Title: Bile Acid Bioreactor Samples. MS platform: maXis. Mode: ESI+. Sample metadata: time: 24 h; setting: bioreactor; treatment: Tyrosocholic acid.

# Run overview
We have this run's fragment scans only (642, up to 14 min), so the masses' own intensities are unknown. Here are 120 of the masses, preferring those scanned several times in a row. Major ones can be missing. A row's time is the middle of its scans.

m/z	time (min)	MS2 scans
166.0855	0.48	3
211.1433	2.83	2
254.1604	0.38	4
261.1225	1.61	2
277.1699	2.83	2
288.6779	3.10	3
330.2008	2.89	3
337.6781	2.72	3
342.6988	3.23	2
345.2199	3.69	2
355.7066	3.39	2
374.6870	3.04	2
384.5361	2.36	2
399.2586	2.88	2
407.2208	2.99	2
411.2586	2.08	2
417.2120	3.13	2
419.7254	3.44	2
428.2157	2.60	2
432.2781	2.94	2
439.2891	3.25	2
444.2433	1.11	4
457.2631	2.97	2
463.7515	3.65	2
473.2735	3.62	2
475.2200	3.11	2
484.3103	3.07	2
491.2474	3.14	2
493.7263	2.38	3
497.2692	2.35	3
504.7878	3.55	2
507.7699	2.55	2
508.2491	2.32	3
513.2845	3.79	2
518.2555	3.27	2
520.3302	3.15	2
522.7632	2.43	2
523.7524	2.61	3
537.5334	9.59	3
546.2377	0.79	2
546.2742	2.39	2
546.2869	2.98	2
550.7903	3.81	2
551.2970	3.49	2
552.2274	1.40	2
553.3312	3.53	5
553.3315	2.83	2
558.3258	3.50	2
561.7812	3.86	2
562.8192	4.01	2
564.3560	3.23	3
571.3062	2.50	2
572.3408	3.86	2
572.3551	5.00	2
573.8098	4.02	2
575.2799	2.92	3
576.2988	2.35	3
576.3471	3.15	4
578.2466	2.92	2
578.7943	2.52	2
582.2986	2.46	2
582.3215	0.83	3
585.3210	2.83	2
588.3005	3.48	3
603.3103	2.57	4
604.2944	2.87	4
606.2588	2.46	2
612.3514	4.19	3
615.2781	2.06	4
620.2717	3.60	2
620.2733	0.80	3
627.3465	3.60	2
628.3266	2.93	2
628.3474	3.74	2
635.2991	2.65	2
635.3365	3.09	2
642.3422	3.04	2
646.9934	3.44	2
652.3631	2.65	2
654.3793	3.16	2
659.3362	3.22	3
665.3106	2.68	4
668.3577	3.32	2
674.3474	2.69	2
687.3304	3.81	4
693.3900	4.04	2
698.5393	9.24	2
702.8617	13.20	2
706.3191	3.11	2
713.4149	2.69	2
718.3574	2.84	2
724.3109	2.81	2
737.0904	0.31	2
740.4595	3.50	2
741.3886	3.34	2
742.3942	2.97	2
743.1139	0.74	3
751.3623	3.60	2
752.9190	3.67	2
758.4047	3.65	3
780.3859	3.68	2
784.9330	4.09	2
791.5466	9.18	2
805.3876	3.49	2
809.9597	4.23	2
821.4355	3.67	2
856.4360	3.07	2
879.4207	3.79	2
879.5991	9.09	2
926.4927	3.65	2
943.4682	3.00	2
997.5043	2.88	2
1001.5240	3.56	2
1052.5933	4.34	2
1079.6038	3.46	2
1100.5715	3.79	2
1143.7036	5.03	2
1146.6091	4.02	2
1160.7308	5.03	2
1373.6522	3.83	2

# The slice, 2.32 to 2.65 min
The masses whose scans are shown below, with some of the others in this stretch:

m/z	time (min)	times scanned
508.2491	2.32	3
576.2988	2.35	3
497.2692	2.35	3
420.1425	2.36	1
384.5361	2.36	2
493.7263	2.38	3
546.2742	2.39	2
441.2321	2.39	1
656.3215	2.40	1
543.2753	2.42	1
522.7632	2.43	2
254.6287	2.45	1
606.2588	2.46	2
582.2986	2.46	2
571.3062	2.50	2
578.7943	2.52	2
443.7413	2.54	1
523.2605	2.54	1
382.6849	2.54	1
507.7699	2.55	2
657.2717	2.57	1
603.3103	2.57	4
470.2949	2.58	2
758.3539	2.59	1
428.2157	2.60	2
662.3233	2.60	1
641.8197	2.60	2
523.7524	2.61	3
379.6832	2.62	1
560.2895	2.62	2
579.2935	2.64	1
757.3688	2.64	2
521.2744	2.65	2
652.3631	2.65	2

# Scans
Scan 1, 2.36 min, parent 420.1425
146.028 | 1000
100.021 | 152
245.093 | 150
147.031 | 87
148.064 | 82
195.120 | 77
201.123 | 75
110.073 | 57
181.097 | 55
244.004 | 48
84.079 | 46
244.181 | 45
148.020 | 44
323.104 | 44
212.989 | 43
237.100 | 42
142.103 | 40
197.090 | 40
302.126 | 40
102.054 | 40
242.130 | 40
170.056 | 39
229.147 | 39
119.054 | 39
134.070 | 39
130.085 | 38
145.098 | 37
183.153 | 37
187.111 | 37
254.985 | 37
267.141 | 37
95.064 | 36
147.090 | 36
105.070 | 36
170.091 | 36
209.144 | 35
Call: C16H26N3O8S+; most likely C16H25N3O8S as [M+H]+. No structure assigned. A better scan would help confirm this.
Peak formulas, by exact mass: 323.104 = C15H19N2O4S+; 244.004 = C7H6N3O5S+ (C9H20O3 lost); 201.123 = C9H17N2O3+; 197.090 = C9H13N2O3+; 195.120 = C12H19S+; 181.097 = C9H13N2O2+; 148.020 = C8H6NS+; 146.028 = C5H8NO2S+; 100.021 = C4H6NS+; 84.079 = C5H10N+

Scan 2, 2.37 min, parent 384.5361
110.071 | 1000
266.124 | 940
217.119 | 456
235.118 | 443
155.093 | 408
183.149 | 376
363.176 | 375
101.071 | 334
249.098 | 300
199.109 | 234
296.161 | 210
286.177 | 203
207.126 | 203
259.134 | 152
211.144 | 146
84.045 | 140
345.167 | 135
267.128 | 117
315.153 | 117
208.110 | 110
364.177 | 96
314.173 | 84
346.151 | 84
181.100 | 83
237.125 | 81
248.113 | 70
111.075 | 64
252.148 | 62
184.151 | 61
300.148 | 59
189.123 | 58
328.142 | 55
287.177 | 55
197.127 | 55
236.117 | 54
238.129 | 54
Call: Fragments with one fitting formula: 101.071 C4H9N2O+, 84.045 C4H6NO+. No formula scored well. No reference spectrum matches.

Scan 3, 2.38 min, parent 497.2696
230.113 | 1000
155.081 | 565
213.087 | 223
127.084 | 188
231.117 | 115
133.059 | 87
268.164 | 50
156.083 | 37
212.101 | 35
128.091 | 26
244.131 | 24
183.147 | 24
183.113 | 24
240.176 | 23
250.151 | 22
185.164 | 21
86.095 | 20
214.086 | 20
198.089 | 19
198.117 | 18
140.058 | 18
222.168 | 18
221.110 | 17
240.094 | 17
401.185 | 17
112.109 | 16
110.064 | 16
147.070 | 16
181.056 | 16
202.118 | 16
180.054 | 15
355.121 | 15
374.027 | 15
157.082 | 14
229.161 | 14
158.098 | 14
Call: [M+H]+ of C22H36N6O7; a weak lead is CCC(C)C(NC(=O)C1CCCN1C(=O)CN)C(=O)N1CCCC1C(=O)NC(CC(N)=O)C(=O)O or something close to it. Class: Polypeptides.
Peak formulas, by exact mass: 230.113 = C9H16N3O4+; 155.081 = C7H11N2O2+

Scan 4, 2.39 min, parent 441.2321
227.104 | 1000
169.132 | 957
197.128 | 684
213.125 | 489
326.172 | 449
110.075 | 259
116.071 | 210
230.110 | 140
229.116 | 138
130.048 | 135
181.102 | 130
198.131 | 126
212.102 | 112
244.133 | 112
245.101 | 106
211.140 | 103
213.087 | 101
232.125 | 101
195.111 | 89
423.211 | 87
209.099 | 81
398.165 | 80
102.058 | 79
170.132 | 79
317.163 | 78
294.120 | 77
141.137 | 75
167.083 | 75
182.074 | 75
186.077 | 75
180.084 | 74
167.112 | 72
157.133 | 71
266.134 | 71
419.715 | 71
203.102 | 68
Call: Fragments with one fitting formula: 141.137 C8H17N2+, 116.071 C5H10NO2+. No formula scored well. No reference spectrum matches.

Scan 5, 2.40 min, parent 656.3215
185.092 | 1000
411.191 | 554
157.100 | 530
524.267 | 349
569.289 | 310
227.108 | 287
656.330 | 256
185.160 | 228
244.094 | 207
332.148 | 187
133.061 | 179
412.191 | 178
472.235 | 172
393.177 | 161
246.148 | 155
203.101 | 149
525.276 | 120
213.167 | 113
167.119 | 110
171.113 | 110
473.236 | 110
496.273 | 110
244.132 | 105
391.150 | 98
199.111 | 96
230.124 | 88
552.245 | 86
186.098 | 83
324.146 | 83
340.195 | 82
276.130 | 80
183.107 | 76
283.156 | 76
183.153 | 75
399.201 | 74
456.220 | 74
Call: C28H46N7O11+; most likely C28H45N7O11 as [M+H]+. No structure assigned. A better scan would help confirm this.
Chance of each structure for C28H45N7O11 [M+H]+: CCC(C)C(NC(=O)C(CCC(=O)O)NC(=O)C1CCCN1C(=O)C1CCCN1C(=O)C(N)CO)C(=O)NC(CC(N)=O)C(=O)O: 20%; something else: 80%
Peak formulas, by exact mass: 656.330 = precursor; 569.289 = C25H41N6O9+ (C3H5NO2 lost); 411.191 = C18H27N4O7+; 391.150 = C19H23N2O7+; 276.130 = C9H18N5O5+; 230.124 = C8H16N5O3+; 203.101 = C8H15N2O4+; 199.111 = C14H15O+; 185.092 = C8H13N2O3+; 171.113 = C8H15N2O2+; 167.119 = C9H15N2O+; 157.100 = C12H13+; 133.061 = C4H9N2O3+

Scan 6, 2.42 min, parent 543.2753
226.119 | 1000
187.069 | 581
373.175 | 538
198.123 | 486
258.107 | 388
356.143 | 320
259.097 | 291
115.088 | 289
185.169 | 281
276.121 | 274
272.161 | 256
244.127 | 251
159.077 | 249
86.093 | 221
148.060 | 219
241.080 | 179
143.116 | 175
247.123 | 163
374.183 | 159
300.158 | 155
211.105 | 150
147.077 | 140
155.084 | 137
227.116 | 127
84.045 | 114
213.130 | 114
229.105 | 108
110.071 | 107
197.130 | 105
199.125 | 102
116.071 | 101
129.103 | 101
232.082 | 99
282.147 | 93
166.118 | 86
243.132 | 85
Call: C23H39N6O9+; most likely C23H38N6O9 as [M+H]+. No structure assigned.
Peak formulas, by exact mass: 247.123 = C17H15N2+; 226.119 = C10H16N3O3+; 198.123 = C9H16N3O2+; 166.118 = C5H16N3O3+; 159.077 = C6H11N2O3+; 155.084 = C12H11+; 147.077 = C5H11N2O3+; 129.103 = C6H13N2O+; 116.071 = C5H10NO2+; 115.088 = C5H11N2O+; 110.071 = C5H8N3+; 84.045 = C4H6NO+

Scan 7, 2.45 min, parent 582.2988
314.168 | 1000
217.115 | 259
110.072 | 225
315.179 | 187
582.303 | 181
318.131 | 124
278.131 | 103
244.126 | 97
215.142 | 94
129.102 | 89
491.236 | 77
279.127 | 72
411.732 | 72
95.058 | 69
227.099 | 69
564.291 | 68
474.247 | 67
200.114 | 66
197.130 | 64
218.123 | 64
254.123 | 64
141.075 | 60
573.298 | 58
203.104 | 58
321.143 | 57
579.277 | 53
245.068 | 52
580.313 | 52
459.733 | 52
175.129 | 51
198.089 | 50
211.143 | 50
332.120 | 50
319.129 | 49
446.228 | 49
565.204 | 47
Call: No formula scored well. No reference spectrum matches.

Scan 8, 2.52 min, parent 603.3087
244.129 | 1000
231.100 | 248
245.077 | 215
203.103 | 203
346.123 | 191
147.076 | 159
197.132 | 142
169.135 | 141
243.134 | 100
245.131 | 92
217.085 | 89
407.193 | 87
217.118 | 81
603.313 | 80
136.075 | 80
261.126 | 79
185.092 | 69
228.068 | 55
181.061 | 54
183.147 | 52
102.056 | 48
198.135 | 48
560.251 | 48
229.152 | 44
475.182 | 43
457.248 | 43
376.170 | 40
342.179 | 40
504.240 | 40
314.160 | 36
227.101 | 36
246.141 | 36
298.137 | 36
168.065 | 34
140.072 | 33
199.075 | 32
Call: [M+H]+ of C29H42N6O8; a weak lead is CC(C)C(N)C(=O)N1CCCC1C(=O)NC(Cc1ccc(O)cc1)C(=O)N1CCCC1C(=O)NC(CCC(N)=O)C(=O)O or something close to it. Class: Polypeptides. A better scan would help confirm this.
Peak formulas, by exact mass: 603.313 = precursor; 475.182 = C22H27N4O8+ (C7H16N2 lost); 457.248 = C24H33N4O5+ (C5H10N2O3 lost); 376.170 = C15H26N3O8+; 346.123 = C13H20N3O8+; 261.126 = C19H17O+; 244.129 = C10H18N3O4+; 197.132 = C15H17+; 185.092 = C8H13N2O3+; 181.061 = C8H9N2O3+; 169.135 = C9H17N2O+; 147.076 = C5H11N2O3+; 136.075 = C8H10NO+; 102.056 = C4H8NO2+

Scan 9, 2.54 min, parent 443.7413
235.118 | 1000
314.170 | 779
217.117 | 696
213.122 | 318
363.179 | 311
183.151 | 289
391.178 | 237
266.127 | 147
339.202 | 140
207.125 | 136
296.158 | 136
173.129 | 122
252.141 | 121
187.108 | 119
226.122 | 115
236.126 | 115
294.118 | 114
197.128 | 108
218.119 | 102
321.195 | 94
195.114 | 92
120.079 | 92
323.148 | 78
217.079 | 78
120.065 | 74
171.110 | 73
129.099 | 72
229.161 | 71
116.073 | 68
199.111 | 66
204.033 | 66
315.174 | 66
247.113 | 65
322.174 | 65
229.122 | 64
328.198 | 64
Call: Fragments with one fitting formula: 120.065 C4H10NO3+. No formula scored well. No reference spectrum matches.

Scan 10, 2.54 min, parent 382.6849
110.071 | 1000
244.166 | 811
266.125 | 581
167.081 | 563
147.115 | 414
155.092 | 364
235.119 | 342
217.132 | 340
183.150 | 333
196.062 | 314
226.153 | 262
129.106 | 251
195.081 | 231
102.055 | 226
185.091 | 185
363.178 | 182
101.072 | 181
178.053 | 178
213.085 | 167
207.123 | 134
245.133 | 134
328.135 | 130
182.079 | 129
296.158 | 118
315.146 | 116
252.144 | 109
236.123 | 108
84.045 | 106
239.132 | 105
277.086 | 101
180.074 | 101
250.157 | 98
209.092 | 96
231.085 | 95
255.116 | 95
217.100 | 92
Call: Fragments with one fitting formula: 102.055 C4H8NO2+, 101.072 C4H9N2O+, 84.045 C4H6NO+. No formula scored well. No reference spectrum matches.

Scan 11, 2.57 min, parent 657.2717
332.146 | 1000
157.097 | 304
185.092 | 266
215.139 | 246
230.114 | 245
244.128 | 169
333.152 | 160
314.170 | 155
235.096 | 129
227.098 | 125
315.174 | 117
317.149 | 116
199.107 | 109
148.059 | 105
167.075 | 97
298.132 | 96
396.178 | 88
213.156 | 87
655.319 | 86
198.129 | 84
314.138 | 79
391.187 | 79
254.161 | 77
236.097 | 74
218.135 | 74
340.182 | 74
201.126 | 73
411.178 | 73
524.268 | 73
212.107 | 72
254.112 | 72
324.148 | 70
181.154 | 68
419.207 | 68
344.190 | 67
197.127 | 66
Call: C27H41N6O13+; most likely C27H40N6O13 as [M+H]+. No structure assigned. A better scan would help confirm this.
Chance of each structure for C27H40N6O13 [M+H]+: CC(C)C(NC(=O)C(CC(=O)O)NC(=O)C1CCC(=O)N1)C(=O)N1CCCC1C(=O)NC(CO)C(=O)NC(CCC(=O)O)C(=O)O (in silico): 18%; something else: 82%
Peak formulas, by exact mass: 524.268 = C24H38N5O8+ (C3H3NO5 lost); 254.112 = C11H16N3O4+; 236.097 = C6H14N5O5+; 230.114 = C9H16N3O4+; 227.098 = C5H15N4O6+; 215.139 = C10H19N2O3+; 212.107 = C14H14NO+; 201.126 = C14H17O+; 199.107 = C9H15N2O3+; 198.129 = C14H16N+; 185.092 = C8H13N2O3+; 157.097 = C7H13N2O2+; 148.059 = C5H10NO4+

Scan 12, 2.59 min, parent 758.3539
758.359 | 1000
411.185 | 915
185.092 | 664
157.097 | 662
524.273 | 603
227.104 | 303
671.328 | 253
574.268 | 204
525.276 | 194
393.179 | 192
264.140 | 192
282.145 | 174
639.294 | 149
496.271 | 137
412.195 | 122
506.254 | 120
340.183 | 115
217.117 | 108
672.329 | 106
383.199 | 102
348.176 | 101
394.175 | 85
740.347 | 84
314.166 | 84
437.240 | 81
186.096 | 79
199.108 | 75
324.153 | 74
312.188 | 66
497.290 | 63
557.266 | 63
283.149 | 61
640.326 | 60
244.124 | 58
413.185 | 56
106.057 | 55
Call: Tentative composition C32H52N7O14+.
Peak formulas, by exact mass: 758.359 = precursor; 740.347 = C32H50N7O13+ (H2O lost); 671.328 = C29H47N6O12+ (C3H5NO2 lost); 312.188 = C10H26N5O6+; 244.124 = C5H18N5O6+; 199.108 = C9H15N2O3+; 185.092 = C8H13N2O3+; 157.097 = C7H13N2O2+

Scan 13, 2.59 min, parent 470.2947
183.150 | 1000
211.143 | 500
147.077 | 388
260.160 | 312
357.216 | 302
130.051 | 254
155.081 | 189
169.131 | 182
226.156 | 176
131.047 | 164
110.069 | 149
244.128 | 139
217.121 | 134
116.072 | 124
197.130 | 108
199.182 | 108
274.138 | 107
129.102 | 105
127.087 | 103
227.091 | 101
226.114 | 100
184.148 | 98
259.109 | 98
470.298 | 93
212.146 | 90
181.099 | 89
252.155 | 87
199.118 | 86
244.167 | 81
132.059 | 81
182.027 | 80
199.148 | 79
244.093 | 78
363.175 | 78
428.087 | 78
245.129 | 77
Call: C22H40N5O6+; most likely C22H39N5O6 as [M+H]+. No structure assigned. Class: Polypeptides. A better scan would help confirm this.
Peak formulas, by exact mass: 470.298 = precursor; 274.138 = C11H20N3O5+ (C11H20N2O lost); 260.160 = C11H22N3O4+; 252.155 = C9H22N3O5+; 245.129 = C14H17N2O2+; 244.093 = C9H14N3O5+; 226.156 = C11H20N3O2+; 226.114 = C5H16N5O5+; 217.121 = C14H17O2+; 211.143 = C11H19N2O2+; 199.182 = C11H23N2O+; 199.148 = C15H19+; 199.118 = C8H15N4O2+; 197.130 = C10H17N2O2+; 183.150 = C10H19N2O+; 155.081 = C7H11N2O2+; 147.077 = C5H11N2O3+; 130.051 = C5H8NO3+; 129.102 = C6H13N2O+; 127.087 = C6H11N2O+; 116.072 = C5H10NO2+; 110.069 = C5H8N3+

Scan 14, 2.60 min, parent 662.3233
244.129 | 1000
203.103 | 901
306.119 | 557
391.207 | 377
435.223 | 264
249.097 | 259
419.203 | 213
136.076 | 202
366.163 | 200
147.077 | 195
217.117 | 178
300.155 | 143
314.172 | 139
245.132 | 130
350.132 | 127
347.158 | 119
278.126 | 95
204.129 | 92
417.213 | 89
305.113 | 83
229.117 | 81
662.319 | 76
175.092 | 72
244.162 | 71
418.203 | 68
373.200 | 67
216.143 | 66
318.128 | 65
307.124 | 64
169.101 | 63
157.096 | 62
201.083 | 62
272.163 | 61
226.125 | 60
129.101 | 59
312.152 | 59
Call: C29H44N9O9+; most likely C29H43N9O9 as [M+H]+. No structure assigned.
Chance of each structure for C29H43N9O9 [M+H]+: CCC(C)C(NC(=O)CNC(=O)C(Cc1cnc[nH]1)NC(=O)C1CCC(=O)N1)C(=O)N1CCCC1C(=O)NC(CCC(N)=O)C(=O)O (in silico): 13%; something else: 87%
Peak formulas, by exact mass: 662.319 = precursor; 169.101 = C13H13+; 147.077 = C5H11N2O3+; 136.076 = C8H10NO+; 129.101 = C6H13N2O+

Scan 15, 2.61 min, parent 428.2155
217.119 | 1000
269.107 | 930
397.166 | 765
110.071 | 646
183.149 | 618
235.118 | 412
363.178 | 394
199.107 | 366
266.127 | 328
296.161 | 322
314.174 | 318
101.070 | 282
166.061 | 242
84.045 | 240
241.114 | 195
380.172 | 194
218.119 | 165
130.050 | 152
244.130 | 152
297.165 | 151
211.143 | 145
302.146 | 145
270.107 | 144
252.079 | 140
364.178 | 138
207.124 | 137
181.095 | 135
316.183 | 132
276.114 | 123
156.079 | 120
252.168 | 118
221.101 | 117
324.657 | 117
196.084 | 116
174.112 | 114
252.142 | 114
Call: Fragments with one fitting formula: 101.070 C4H9N2O+. No formula scored well. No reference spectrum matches.

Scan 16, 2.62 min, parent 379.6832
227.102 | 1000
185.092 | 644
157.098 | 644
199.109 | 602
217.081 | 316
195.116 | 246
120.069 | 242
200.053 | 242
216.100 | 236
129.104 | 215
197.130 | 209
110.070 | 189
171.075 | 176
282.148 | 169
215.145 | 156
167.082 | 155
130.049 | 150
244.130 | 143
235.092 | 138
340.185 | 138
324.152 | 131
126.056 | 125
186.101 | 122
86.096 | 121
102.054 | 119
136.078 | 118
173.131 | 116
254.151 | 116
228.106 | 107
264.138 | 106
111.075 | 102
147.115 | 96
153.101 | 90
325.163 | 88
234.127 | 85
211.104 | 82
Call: Fragments with one fitting formula: 102.054 C4H8NO2+, 86.096 C5H12N+. No formula scored well. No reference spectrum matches.

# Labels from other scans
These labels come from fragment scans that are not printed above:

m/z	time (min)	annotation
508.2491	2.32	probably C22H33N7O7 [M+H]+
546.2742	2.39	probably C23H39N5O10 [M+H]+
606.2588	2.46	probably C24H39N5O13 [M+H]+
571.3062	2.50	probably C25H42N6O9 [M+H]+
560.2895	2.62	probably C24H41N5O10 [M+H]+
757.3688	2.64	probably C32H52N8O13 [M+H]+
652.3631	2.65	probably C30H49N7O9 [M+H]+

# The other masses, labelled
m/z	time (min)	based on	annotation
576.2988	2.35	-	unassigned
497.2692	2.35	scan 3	tentatively CCC(C)C(NC(=O)C1CCCN1C(=O)CN)C(=O)N1CCCC1C(=O)NC(CC(N)=O)C(=O)O or an isomer, C22H36N6O7 [M+H]+
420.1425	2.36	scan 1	probably C16H25N3O8S [M+H]+
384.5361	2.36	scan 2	unassigned
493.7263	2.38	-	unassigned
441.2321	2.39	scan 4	unassigned
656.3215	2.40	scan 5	probably C28H45N7O11 [M+H]+
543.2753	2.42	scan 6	probably C23H38N6O9 [M+H]+
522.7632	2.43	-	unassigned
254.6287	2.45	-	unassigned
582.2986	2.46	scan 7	unassigned
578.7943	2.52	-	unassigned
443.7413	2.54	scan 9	unassigned
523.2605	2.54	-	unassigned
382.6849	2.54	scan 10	unassigned
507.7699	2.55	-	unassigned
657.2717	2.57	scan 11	probably C27H40N6O13 [M+H]+
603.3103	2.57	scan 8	tentatively CC(C)C(N)C(=O)N1CCCC1C(=O)NC(Cc1ccc(O)cc1)C(=O)N1CCCC1C(=O)NC(CCC(N)=O)C(=O)O or an isomer, C29H42N6O8 [M+H]+
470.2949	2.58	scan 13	probably C22H39N5O6 [M+H]+
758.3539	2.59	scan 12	tentatively C32H52N7O14+
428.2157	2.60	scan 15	unassigned
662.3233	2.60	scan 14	probably C29H43N9O9 [M+H]+
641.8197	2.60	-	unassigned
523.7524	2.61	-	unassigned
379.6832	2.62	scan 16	unassigned
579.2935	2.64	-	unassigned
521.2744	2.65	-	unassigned